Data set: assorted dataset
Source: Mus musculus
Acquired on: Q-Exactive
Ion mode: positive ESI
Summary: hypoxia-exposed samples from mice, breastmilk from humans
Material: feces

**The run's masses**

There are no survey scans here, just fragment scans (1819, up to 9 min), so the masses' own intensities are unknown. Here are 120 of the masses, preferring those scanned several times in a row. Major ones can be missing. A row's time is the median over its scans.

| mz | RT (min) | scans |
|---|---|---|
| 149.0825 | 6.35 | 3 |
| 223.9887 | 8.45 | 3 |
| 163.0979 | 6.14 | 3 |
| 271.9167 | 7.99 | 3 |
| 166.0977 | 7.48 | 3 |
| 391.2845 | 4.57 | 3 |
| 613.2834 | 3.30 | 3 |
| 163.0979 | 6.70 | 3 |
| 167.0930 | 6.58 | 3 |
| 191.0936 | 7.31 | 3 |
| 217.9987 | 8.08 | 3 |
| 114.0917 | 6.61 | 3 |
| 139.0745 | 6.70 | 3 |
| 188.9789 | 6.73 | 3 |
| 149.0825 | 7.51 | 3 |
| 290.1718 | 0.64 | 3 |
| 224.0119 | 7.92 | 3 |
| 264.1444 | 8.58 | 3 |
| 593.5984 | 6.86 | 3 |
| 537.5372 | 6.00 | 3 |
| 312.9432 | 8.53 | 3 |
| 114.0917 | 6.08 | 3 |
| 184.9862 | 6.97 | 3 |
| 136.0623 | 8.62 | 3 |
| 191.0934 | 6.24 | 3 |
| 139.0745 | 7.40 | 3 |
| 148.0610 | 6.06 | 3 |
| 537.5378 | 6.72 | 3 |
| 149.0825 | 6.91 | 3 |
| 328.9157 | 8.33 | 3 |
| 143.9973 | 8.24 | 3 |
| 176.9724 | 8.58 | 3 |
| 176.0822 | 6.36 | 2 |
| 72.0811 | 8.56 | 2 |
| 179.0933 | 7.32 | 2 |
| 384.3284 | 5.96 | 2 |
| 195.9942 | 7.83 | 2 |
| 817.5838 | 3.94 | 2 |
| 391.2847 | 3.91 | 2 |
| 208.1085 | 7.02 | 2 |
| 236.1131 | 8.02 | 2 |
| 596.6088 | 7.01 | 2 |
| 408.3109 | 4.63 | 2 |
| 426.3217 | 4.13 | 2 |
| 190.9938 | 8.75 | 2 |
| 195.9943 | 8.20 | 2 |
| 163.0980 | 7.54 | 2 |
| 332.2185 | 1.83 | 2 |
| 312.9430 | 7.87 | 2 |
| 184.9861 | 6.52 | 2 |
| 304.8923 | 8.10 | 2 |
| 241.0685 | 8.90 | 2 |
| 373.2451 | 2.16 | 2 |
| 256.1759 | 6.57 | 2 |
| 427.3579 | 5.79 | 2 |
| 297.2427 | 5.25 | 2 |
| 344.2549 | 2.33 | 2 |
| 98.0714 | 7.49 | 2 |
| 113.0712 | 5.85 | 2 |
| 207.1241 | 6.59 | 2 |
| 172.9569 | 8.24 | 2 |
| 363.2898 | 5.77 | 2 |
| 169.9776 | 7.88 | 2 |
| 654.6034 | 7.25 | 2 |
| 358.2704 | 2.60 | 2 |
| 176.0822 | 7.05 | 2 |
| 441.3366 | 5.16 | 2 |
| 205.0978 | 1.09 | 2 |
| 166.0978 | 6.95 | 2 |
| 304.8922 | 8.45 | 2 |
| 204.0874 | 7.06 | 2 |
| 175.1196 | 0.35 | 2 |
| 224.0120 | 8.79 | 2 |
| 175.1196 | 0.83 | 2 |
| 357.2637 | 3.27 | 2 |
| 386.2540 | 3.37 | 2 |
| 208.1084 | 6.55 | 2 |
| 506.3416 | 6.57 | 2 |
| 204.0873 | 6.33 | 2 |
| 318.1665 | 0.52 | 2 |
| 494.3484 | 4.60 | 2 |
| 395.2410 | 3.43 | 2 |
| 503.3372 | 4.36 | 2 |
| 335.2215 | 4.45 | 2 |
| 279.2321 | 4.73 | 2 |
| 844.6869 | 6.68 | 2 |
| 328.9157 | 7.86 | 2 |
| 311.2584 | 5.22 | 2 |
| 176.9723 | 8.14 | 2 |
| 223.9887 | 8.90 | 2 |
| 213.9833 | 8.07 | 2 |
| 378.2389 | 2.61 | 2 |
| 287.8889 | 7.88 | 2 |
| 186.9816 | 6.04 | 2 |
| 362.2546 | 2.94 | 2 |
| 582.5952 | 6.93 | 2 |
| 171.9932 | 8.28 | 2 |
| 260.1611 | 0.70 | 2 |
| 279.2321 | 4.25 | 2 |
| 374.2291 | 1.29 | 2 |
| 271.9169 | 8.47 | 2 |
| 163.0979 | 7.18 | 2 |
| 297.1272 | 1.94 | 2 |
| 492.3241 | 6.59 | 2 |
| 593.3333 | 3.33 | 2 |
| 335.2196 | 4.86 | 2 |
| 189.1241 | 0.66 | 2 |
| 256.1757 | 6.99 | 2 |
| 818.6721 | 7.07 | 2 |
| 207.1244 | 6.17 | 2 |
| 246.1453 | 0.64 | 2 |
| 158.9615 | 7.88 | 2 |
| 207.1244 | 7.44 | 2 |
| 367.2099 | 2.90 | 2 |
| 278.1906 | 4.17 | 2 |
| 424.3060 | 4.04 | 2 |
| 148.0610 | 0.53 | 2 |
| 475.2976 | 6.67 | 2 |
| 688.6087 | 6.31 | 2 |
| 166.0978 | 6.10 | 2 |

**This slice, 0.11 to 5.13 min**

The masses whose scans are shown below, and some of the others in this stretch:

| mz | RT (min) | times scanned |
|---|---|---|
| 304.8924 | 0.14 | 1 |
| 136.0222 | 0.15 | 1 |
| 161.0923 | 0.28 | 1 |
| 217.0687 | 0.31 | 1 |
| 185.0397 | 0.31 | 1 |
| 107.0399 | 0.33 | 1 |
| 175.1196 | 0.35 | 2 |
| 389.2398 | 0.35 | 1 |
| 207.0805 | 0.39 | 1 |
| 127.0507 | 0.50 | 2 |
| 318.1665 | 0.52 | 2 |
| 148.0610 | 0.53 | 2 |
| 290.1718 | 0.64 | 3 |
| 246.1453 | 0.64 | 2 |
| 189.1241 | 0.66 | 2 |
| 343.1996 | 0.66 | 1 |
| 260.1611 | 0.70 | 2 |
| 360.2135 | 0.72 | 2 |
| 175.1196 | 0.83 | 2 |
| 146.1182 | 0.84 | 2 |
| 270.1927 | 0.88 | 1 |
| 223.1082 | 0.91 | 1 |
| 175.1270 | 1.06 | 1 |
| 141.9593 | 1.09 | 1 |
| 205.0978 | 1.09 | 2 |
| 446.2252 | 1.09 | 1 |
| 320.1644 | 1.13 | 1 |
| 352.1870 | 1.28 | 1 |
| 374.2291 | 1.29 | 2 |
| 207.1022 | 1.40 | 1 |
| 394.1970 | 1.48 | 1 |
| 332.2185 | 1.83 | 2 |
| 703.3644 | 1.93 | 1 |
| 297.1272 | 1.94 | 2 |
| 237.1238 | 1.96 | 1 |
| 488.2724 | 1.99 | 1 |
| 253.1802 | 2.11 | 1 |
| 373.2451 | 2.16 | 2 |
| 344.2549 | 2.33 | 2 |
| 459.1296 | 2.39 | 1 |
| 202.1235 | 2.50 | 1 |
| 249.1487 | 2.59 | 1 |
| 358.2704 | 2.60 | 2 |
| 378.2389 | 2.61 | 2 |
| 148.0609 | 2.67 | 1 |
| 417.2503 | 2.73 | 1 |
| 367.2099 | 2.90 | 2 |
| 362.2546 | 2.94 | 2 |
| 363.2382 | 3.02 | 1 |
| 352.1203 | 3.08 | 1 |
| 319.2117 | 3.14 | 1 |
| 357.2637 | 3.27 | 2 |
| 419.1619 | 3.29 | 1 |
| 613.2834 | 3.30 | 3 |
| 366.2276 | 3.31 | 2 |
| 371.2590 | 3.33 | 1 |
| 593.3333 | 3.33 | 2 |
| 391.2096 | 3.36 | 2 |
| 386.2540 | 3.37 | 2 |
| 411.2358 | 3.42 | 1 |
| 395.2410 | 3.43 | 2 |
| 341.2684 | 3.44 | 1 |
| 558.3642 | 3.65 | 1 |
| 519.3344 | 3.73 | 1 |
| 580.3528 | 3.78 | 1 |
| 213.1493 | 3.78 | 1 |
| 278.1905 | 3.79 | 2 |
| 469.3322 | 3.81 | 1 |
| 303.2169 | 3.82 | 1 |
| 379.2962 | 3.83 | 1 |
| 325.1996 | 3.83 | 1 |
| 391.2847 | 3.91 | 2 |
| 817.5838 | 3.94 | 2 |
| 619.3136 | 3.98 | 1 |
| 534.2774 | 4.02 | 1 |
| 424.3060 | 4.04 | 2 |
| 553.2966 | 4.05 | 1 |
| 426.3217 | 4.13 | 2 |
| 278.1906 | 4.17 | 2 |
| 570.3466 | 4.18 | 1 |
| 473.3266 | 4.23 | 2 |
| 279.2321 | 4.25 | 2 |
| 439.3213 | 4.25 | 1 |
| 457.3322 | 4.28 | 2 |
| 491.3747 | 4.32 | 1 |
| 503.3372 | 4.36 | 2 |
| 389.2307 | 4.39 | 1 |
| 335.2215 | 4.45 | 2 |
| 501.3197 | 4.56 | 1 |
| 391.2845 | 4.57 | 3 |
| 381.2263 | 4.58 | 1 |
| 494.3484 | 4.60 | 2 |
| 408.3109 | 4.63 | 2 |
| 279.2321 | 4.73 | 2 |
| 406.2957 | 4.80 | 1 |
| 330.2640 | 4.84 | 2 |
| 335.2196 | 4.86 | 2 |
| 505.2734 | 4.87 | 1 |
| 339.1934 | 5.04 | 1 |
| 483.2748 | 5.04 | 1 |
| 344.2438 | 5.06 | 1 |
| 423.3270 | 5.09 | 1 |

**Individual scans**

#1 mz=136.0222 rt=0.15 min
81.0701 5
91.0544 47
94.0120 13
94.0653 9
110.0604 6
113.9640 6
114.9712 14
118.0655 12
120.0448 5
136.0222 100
Ion formula probably C7H6NS+. The call may need more than this one scan.

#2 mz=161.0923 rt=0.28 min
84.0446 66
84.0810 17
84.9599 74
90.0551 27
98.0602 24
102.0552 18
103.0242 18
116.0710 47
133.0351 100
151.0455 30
Assigned product ions: 116.0710 C5H10NO2+, 90.0551 C3H8NO2+, 84.0446 C4H6NO+. Likely formula C6H12N2O3 ([M+H]+, ion C6H13N2O3+).

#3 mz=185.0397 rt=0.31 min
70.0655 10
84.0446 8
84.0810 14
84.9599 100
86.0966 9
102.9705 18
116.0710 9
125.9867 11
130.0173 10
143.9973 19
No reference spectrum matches. No formula scored well. Fragments with one fitting formula: 84.0446 C4H6NO+, 70.0655 C4H8N+.

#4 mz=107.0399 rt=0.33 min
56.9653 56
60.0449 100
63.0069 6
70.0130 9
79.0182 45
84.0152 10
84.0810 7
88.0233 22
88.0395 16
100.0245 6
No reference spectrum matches. No formula scored well. Fragments with one fitting formula: 60.0449 C2H6NO+.

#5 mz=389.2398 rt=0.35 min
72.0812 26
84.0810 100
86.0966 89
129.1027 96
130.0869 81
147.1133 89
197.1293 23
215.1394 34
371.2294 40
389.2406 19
Fragment formulas: 147.1133 C6H15N2O2+, 129.1027 C6H13N2O+, 86.0966 C5H12N+, 84.0810 C5H10N+. Tentatively glutamylleucyllysine, CC(C)CC(NC(=O)C(N)CCC(=O)O)C(=O)NC(CCCCN)C(=O)O or a related isomer (C17H32N4O6, [M+H]+). Likely class: Polypeptides.
Ranked candidates for C17H32N4O6 [M+H]+: glutamylleucyllysine, CC(C)CC(NC(=O)C(N)CCC(=O)O)C(=O)NC(CCCCN)C(=O)O (0.21); leucylglutamyllysine, CC(C)CC(N)C(=O)NC(CCC(=O)O)C(=O)NC(CCCCN)C(=O)O (0.09); glutamylisoleucyllysine, CCC(C)C(NC(=O)C(N)CCC(=O)O)C(=O)NC(CCCCN)C(=O)O (0.06); IEK, CCC(C)C(N)C(=O)NC(CCC(=O)O)C(=O)NC(CCCCN)C(=O)O (0.04); not listed (0.60)

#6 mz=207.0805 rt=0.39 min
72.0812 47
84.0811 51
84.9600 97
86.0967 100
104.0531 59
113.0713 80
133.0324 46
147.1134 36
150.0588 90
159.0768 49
Ion formula probably C7H15N2O3S+. The call may need more than this one scan.
Ranked candidates for C7H14N2O3S [M+H]+: Glycylmethionine, CSCCC(NC(=O)CN)C(=O)O (0.46); not listed (0.54)

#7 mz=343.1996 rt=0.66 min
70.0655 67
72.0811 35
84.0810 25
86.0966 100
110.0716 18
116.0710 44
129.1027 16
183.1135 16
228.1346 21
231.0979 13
Fragments: 228.1346 C10H18N3O3+, 116.0710 C5H10NO2+, 86.0966 C5H12N+, 84.0810 C5H10N+, 72.0811 C4H10N+, 70.0655 C4H8N+. Tentatively Leu-Asn-Pro, CC(C)CC(N)C(=O)NC(CC(N)=O)C(=O)N1CCCC1C(=O)O or a related isomer (C15H26N4O5, [M+H]+).
Ranked candidates for C15H26N4O5 [M+H]+: Leu-Asn-Pro, CC(C)CC(N)C(=O)NC(CC(N)=O)C(=O)N1CCCC1C(=O)O (0.38); Ile-Asn-Pro, CCC(C)C(N)C(=O)NC(CC(N)=O)C(=O)N1CCCC1C(=O)O (0.07); not listed (0.55)

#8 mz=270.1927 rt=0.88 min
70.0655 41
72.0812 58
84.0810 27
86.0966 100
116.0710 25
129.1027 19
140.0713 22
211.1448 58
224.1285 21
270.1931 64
Fragment formulas: 211.1448 C11H19N2O2+, 86.0966 C5H12N+. Ion formula probably C12H24N5O2+.

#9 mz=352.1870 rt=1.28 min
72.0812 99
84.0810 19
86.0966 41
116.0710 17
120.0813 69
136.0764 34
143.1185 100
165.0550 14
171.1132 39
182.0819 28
Assigned product ions: 143.1185 C7H15N2O+, 120.0813 C8H10N+, 86.0966 C5H12N+, 72.0812 C4H10N+. Tentatively Val-Ala-Tyr, CC(NC(=O)C(N)C(C)C)C(=O)NC(Cc1ccc(O)cc1)C(=O)O or a related isomer (C17H25N3O5, [M+H]+).
Ranked candidates for C17H25N3O5 [M+H]+: Val-Ala-Tyr, CC(NC(=O)C(N)C(C)C)C(=O)NC(Cc1ccc(O)cc1)C(=O)O (0.36); Ala-Val-Tyr, CC(N)C(=O)NC(C(=O)NC(Cc1ccc(O)cc1)C(=O)O)C(C)C (0.03); not listed (0.61)

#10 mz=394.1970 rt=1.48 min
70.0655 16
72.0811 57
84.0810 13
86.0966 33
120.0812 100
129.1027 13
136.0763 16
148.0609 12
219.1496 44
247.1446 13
Assigned product ions: 219.1496 C13H19N2O+, 120.0812 C8H10N+, 86.0966 C5H12N+, 72.0811 C4H10N+. Tentatively Val-Phe-Glu, CC(C)C(N)C(=O)NC(Cc1ccccc1)C(=O)NC(CCC(=O)O)C(=O)O or a related isomer (C19H27N3O6, [M+H]+).

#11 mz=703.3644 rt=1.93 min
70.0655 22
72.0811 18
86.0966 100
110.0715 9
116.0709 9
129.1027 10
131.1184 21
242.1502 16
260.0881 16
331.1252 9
Assigned product ions: 131.1184 C6H15N2O+, 86.0966 C5H12N+, 70.0655 C4H8N+. Likely formula C29H50N8O12 ([M+H]+, ion C29H51N8O12+).

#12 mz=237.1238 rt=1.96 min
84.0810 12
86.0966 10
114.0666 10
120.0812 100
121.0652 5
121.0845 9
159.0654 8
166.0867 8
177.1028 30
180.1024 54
Fragments: 180.1024 C10H14NO2+, 120.0812 C8H10N+. [M+H]+ of C12H16N2O3; probably methyl (2S)-2-[(2-aminoacetyl)amino]-3-phenylpropanoate, COC(=O)C(Cc1ccccc1)NC(=O)CN or a near isomer. Likely class: Carboxylic acids and derivatives.

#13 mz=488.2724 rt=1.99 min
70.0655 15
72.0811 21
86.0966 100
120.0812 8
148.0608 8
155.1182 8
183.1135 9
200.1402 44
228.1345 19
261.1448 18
Peaks explained: 261.1448 C11H21N2O5+, 228.1345 C10H18N3O3+, 200.1402 C9H18N3O2+, 86.0966 C5H12N+, 72.0811 C4H10N+, 70.0655 C4H8N+. Likely formula C21H37N5O8 ([M+H]+, ion C21H38N5O8+).

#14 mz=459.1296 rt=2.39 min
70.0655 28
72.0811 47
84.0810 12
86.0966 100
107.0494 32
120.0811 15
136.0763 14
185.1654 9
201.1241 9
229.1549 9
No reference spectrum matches. No formula scored well. Fragments with one fitting formula: 120.0811 C8H10N+, 107.0494 C7H7O+, 86.0966 C5H12N+, 72.0811 C4H10N+, 70.0655 C4H8N+.

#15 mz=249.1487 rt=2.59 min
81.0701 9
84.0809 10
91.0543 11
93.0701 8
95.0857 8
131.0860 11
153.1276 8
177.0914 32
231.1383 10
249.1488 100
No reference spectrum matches. No formula scored well. Mass differences fit H2O to 231.1383. Fragments with one fitting formula: 131.0860 C10H11+, 93.0701 C7H9+, 91.0543 C7H7+, 84.0809 C5H10N+, 81.0701 C6H9+.

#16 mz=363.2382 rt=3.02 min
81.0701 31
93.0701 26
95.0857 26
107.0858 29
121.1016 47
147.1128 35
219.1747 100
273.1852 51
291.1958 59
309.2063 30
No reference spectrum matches. No formula scored well. Mass differences fit 3 H2O to 309.2063. Fragments with one fitting formula: 147.1128 C6H15N2O2+, 121.1016 C9H13+, 107.0858 C8H11+, 93.0701 C7H9+, 81.0701 C6H9+.

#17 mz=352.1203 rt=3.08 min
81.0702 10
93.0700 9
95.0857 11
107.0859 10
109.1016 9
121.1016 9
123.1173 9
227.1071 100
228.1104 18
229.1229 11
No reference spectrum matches. No formula scored well. Fragments with one fitting formula: 109.1016 C8H13+, 107.0859 C8H11+, 95.0857 C7H11+, 93.0700 C7H9+, 81.0702 C6H9+.

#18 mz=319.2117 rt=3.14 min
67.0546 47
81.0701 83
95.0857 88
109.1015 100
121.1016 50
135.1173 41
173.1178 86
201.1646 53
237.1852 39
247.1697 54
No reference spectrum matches. No formula scored well. Fragments with one fitting formula: 173.1178 C9H17O3+, 109.1015 C8H13+, 95.0857 C7H11+, 81.0701 C6H9+, 67.0546 C5H7+.

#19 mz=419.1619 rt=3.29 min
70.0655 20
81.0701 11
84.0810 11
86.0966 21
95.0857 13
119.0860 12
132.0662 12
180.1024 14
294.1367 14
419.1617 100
Likely formula C19H28N2O5S ([M+Na]+, ion C19H28N2NaO5S+). This ion alone may not settle the call.

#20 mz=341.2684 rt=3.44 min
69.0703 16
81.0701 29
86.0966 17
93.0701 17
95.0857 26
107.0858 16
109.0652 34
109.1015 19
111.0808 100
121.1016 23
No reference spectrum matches. No formula scored well. Fragments with one fitting formula: 121.1016 C9H13+, 111.0808 C7H11O+, 109.0652 C7H9O+, 95.0857 C7H11+, 81.0701 C6H9+.

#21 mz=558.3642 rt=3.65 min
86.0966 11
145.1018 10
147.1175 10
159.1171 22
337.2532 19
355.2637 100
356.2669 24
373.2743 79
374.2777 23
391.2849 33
Fragment formulas: 391.2849 C24H39O4+, 159.1171 C12H15+, 145.1018 C11H13+. Likely formula C29H48O9 ([M+NH4]+, ion C29H52NO9+). Much of the strong signal is not assigned to this ion.

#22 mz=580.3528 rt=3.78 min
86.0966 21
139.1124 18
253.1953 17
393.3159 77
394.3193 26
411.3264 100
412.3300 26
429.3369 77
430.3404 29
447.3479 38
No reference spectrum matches. No formula scored well. Fragments with one fitting formula: 139.1124 C9H15O+, 86.0966 C5H12N+.

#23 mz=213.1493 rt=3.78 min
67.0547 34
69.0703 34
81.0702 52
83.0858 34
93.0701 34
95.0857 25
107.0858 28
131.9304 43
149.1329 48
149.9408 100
Fragments: 149.1329 C11H17+, 93.0701 C7H9+, 83.0858 C6H11+, 81.0702 C6H9+, 69.0703 C5H9+, 67.0547 C5H7+. Composition C12H21O3+; not identified further.

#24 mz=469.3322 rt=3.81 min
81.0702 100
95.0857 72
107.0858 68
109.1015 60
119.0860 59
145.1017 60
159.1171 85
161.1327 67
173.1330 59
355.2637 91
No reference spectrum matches. No formula scored well. Fragments with one fitting formula: 161.1327 C12H17+, 159.1171 C12H15+, 107.0858 C8H11+, 95.0857 C7H11+, 81.0702 C6H9+.

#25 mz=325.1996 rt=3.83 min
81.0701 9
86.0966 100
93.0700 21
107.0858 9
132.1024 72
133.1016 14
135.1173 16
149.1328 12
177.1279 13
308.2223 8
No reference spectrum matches. No formula scored well. Fragments with one fitting formula: 135.1173 C10H15+, 133.1016 C10H13+, 132.1024 C6H14NO2+, 93.0700 C7H9+, 86.0966 C5H12N+.

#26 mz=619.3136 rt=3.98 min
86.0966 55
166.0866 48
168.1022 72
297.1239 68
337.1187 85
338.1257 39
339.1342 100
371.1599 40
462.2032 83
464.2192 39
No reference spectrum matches. No formula scored well. Fragments with one fitting formula: 86.0966 C5H12N+.

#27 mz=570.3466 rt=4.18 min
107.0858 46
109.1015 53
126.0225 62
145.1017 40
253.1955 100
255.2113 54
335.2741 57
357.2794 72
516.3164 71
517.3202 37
Fragment formulas: 357.2794 C24H37O2+, 253.1955 C19H25+. Likely formula C30H51NO7S ([M+H]+, ion C30H52NO7S+). Likely class: Steroids and steroid derivatives.

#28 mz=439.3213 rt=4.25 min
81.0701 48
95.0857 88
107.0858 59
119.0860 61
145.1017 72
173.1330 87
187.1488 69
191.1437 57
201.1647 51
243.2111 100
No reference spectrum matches. No formula scored well. Fragments with one fitting formula: 173.1330 C13H17+, 145.1017 C11H13+, 119.0860 C9H11+, 107.0858 C8H11+, 95.0857 C7H11+.

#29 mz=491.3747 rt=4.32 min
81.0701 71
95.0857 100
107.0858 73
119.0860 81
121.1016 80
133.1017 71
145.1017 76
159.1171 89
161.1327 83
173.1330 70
Fragment formulas: 161.1327 C12H17+, 159.1171 C12H15+, 95.0857 C7H11+. Likely formula C30H50O5 ([M+H]+, ion C30H51O5+). Likely class: Prenol lipids.

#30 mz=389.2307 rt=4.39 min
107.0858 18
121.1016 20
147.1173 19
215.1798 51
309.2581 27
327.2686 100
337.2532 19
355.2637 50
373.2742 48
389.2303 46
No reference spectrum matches. No formula scored well. Fragments with one fitting formula: 147.1173 C11H15+, 121.1016 C9H13+, 107.0858 C8H11+.

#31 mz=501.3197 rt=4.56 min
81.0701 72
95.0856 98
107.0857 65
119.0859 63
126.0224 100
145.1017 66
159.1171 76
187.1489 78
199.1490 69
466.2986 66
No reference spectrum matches. No formula scored well. Fragments with one fitting formula: 159.1171 C12H15+, 145.1017 C11H13+, 107.0857 C8H11+, 95.0856 C7H11+, 81.0701 C6H9+.

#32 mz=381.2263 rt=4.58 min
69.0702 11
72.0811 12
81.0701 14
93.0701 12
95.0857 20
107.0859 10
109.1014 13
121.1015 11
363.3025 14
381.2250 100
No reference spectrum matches. No formula scored well. Fragments with one fitting formula: 109.1014 C8H13+, 95.0857 C7H11+, 93.0701 C7H9+, 81.0701 C6H9+, 72.0811 C4H10N+.

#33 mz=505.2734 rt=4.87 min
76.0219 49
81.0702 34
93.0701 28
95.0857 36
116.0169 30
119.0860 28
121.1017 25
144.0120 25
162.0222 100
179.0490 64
Fragment formulas: 162.0222 C5H8NO3S+, 95.0857 C7H11+, 76.0219 C2H6NS+. Ion formula probably C27H41N2O5S+.

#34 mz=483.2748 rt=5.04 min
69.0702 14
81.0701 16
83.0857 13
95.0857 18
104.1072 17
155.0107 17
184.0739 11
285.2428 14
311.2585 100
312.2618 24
Fragment formulas: 311.2585 C19H35O3+, 155.0107 C3H8O5P+, 95.0857 C7H11+. Likely formula C22H43O9P ([M+H]+, ion C22H44O9P+). Likely class: Glycerophospholipids.

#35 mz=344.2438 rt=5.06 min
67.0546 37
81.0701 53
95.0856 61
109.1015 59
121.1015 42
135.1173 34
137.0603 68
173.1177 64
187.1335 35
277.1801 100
Fragment formulas: 277.1801 C17H25O3+, 173.1177 C9H17O3+, 137.0603 C8H9O2+. Ion formula probably C18H34NO5+.

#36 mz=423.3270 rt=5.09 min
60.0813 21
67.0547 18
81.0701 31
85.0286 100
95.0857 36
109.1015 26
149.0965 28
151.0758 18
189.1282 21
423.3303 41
Composition C29H43O2+; not identified further. A better scan would help confirm this.

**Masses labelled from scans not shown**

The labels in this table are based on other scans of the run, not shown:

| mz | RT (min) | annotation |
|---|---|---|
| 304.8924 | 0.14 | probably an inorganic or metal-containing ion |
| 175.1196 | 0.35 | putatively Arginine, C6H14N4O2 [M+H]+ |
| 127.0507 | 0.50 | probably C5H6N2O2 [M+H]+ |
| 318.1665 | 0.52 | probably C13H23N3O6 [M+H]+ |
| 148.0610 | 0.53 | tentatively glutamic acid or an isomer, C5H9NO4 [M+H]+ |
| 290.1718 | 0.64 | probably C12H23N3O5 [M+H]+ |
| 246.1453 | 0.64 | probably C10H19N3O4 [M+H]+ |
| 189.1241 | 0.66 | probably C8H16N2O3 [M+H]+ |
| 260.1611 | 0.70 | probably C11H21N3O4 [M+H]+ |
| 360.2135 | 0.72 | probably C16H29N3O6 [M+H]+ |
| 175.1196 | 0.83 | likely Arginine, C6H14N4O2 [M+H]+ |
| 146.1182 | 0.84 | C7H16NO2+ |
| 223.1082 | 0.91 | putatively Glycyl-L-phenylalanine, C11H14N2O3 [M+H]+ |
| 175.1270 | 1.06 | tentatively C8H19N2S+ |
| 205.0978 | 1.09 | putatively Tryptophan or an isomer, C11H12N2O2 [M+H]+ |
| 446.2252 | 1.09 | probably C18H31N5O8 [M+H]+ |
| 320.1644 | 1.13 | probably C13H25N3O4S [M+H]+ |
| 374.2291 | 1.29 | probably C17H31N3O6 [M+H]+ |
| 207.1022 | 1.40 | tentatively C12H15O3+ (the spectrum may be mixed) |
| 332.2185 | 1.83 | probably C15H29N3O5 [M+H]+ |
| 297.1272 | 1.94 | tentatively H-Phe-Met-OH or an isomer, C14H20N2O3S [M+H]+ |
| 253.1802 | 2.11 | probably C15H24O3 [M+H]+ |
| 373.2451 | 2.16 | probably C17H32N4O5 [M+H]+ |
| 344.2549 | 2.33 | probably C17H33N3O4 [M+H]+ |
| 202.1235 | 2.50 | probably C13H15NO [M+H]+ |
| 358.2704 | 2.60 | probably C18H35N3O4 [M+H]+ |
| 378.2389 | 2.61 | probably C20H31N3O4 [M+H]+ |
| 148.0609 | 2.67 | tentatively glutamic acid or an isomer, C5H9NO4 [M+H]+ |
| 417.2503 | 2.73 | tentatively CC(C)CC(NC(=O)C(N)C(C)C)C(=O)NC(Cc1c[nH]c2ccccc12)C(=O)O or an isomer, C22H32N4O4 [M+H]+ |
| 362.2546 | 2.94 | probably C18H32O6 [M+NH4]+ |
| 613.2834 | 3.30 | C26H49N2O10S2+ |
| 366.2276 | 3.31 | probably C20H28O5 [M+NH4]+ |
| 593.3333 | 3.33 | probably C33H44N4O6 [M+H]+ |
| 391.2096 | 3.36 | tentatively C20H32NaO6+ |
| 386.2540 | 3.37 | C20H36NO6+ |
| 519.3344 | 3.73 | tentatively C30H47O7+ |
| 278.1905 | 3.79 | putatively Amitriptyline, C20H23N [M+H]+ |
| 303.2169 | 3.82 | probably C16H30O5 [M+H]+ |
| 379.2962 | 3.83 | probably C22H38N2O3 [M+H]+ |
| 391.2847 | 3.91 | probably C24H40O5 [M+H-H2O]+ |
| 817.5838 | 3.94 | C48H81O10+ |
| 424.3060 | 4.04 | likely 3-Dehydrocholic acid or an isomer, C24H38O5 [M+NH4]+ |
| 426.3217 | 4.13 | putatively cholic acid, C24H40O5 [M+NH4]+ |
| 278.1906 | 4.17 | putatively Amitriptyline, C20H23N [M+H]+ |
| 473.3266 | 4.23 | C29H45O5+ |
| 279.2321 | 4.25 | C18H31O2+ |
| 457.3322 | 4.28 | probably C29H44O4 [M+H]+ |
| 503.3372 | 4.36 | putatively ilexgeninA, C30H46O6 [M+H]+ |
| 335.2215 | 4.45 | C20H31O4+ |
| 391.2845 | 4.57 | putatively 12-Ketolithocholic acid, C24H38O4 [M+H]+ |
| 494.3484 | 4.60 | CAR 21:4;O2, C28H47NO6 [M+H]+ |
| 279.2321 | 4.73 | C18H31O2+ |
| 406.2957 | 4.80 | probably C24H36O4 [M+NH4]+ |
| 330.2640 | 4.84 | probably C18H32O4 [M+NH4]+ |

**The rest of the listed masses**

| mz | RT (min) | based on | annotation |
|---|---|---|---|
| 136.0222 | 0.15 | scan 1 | tentatively C7H6NS+ |
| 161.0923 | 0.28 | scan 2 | probably C6H12N2O3 [M+H]+ |
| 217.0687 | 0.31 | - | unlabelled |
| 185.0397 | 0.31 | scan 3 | unlabelled |
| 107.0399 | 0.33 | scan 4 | unlabelled |
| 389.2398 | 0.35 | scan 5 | tentatively glutamylleucyllysine or an isomer, C17H32N4O6 [M+H]+ |
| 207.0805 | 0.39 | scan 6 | tentatively C7H15N2O3S+ |
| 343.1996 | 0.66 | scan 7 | tentatively Leu-Asn-Pro or an isomer, C15H26N4O5 [M+H]+ |
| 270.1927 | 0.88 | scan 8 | tentatively C12H24N5O2+ |
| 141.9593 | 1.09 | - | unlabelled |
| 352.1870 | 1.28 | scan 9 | tentatively Val-Ala-Tyr or an isomer, C17H25N3O5 [M+H]+ |
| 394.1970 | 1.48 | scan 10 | tentatively Val-Phe-Glu or an isomer, C19H27N3O6 [M+H]+ |
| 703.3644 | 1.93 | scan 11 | probably C29H50N8O12 [M+H]+ |
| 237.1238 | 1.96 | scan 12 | likely methyl (2S)-2-[(2-aminoacetyl)amino]-3-phenylpropanoate or an isomer, C12H16N2O3 [M+H]+ |
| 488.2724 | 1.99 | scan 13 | probably C21H37N5O8 [M+H]+ |
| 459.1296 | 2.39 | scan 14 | unlabelled |
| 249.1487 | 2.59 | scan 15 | unlabelled |
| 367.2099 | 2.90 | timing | probably [M+Na]+ of the molecule that gives 362.2546 (C18H32O6) |
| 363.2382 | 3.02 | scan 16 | unlabelled |
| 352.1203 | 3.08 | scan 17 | unlabelled |
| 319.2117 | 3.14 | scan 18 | unlabelled |
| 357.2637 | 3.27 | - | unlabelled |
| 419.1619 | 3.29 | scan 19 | probably C19H28N2O5S [M+Na]+ |
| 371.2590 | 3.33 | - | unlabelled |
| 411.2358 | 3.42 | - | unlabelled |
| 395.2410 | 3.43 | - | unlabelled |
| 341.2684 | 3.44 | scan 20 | unlabelled |
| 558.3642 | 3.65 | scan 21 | probably C29H48O9 [M+NH4]+ (the spectrum may be mixed) |
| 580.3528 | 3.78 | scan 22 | unlabelled |
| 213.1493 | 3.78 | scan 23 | C12H21O3+ |
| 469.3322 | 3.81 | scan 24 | unlabelled |
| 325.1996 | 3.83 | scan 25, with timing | probably [M+Na]+ of the molecule that gives 303.2169 (C16H30O5) |
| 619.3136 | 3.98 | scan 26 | unlabelled |
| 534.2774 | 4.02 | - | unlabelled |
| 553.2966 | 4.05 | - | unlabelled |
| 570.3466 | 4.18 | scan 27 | probably C30H51NO7S [M+H]+ |
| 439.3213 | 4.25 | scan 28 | unlabelled |
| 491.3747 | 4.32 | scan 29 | probably C30H50O5 [M+H]+ |
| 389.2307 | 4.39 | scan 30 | unlabelled |
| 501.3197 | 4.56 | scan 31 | unlabelled |
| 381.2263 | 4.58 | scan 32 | unlabelled |
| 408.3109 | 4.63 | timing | probably [M+NH4]+ of the molecule that gives 391.2845 (putatively 12-Ketolithocholic acid) |
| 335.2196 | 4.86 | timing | probably [M+Na]+ of the molecule that gives 330.2640 (C18H32O4) |
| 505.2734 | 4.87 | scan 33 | tentatively C27H41N2O5S+ |
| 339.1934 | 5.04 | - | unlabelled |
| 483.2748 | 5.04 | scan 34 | probably C22H43O9P [M+H]+ |
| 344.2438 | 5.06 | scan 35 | tentatively C18H34NO5+ |
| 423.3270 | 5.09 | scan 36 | probably C29H43O2+ |

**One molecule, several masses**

- At 2.94 min, 2 masses probably come from one molecule, C18H32O6: 362.2546 [M+NH4]+ and 367.2099 [M+Na]+.
- At 3.82 min, 2 masses probably come from one molecule, C16H30O5: 303.2169 [M+H]+ and 325.1996 [M+Na]+.
- At 4.57 min, 2 masses probably come from one molecule, putatively 12-Ketolithocholic acid (C24H38O4): 391.2845 [M+H]+ and 408.3109 [M+NH4]+.
- At 4.84 min, 2 masses probably come from one molecule, C18H32O4: 330.2640 [M+NH4]+ and 335.2196 [M+Na]+.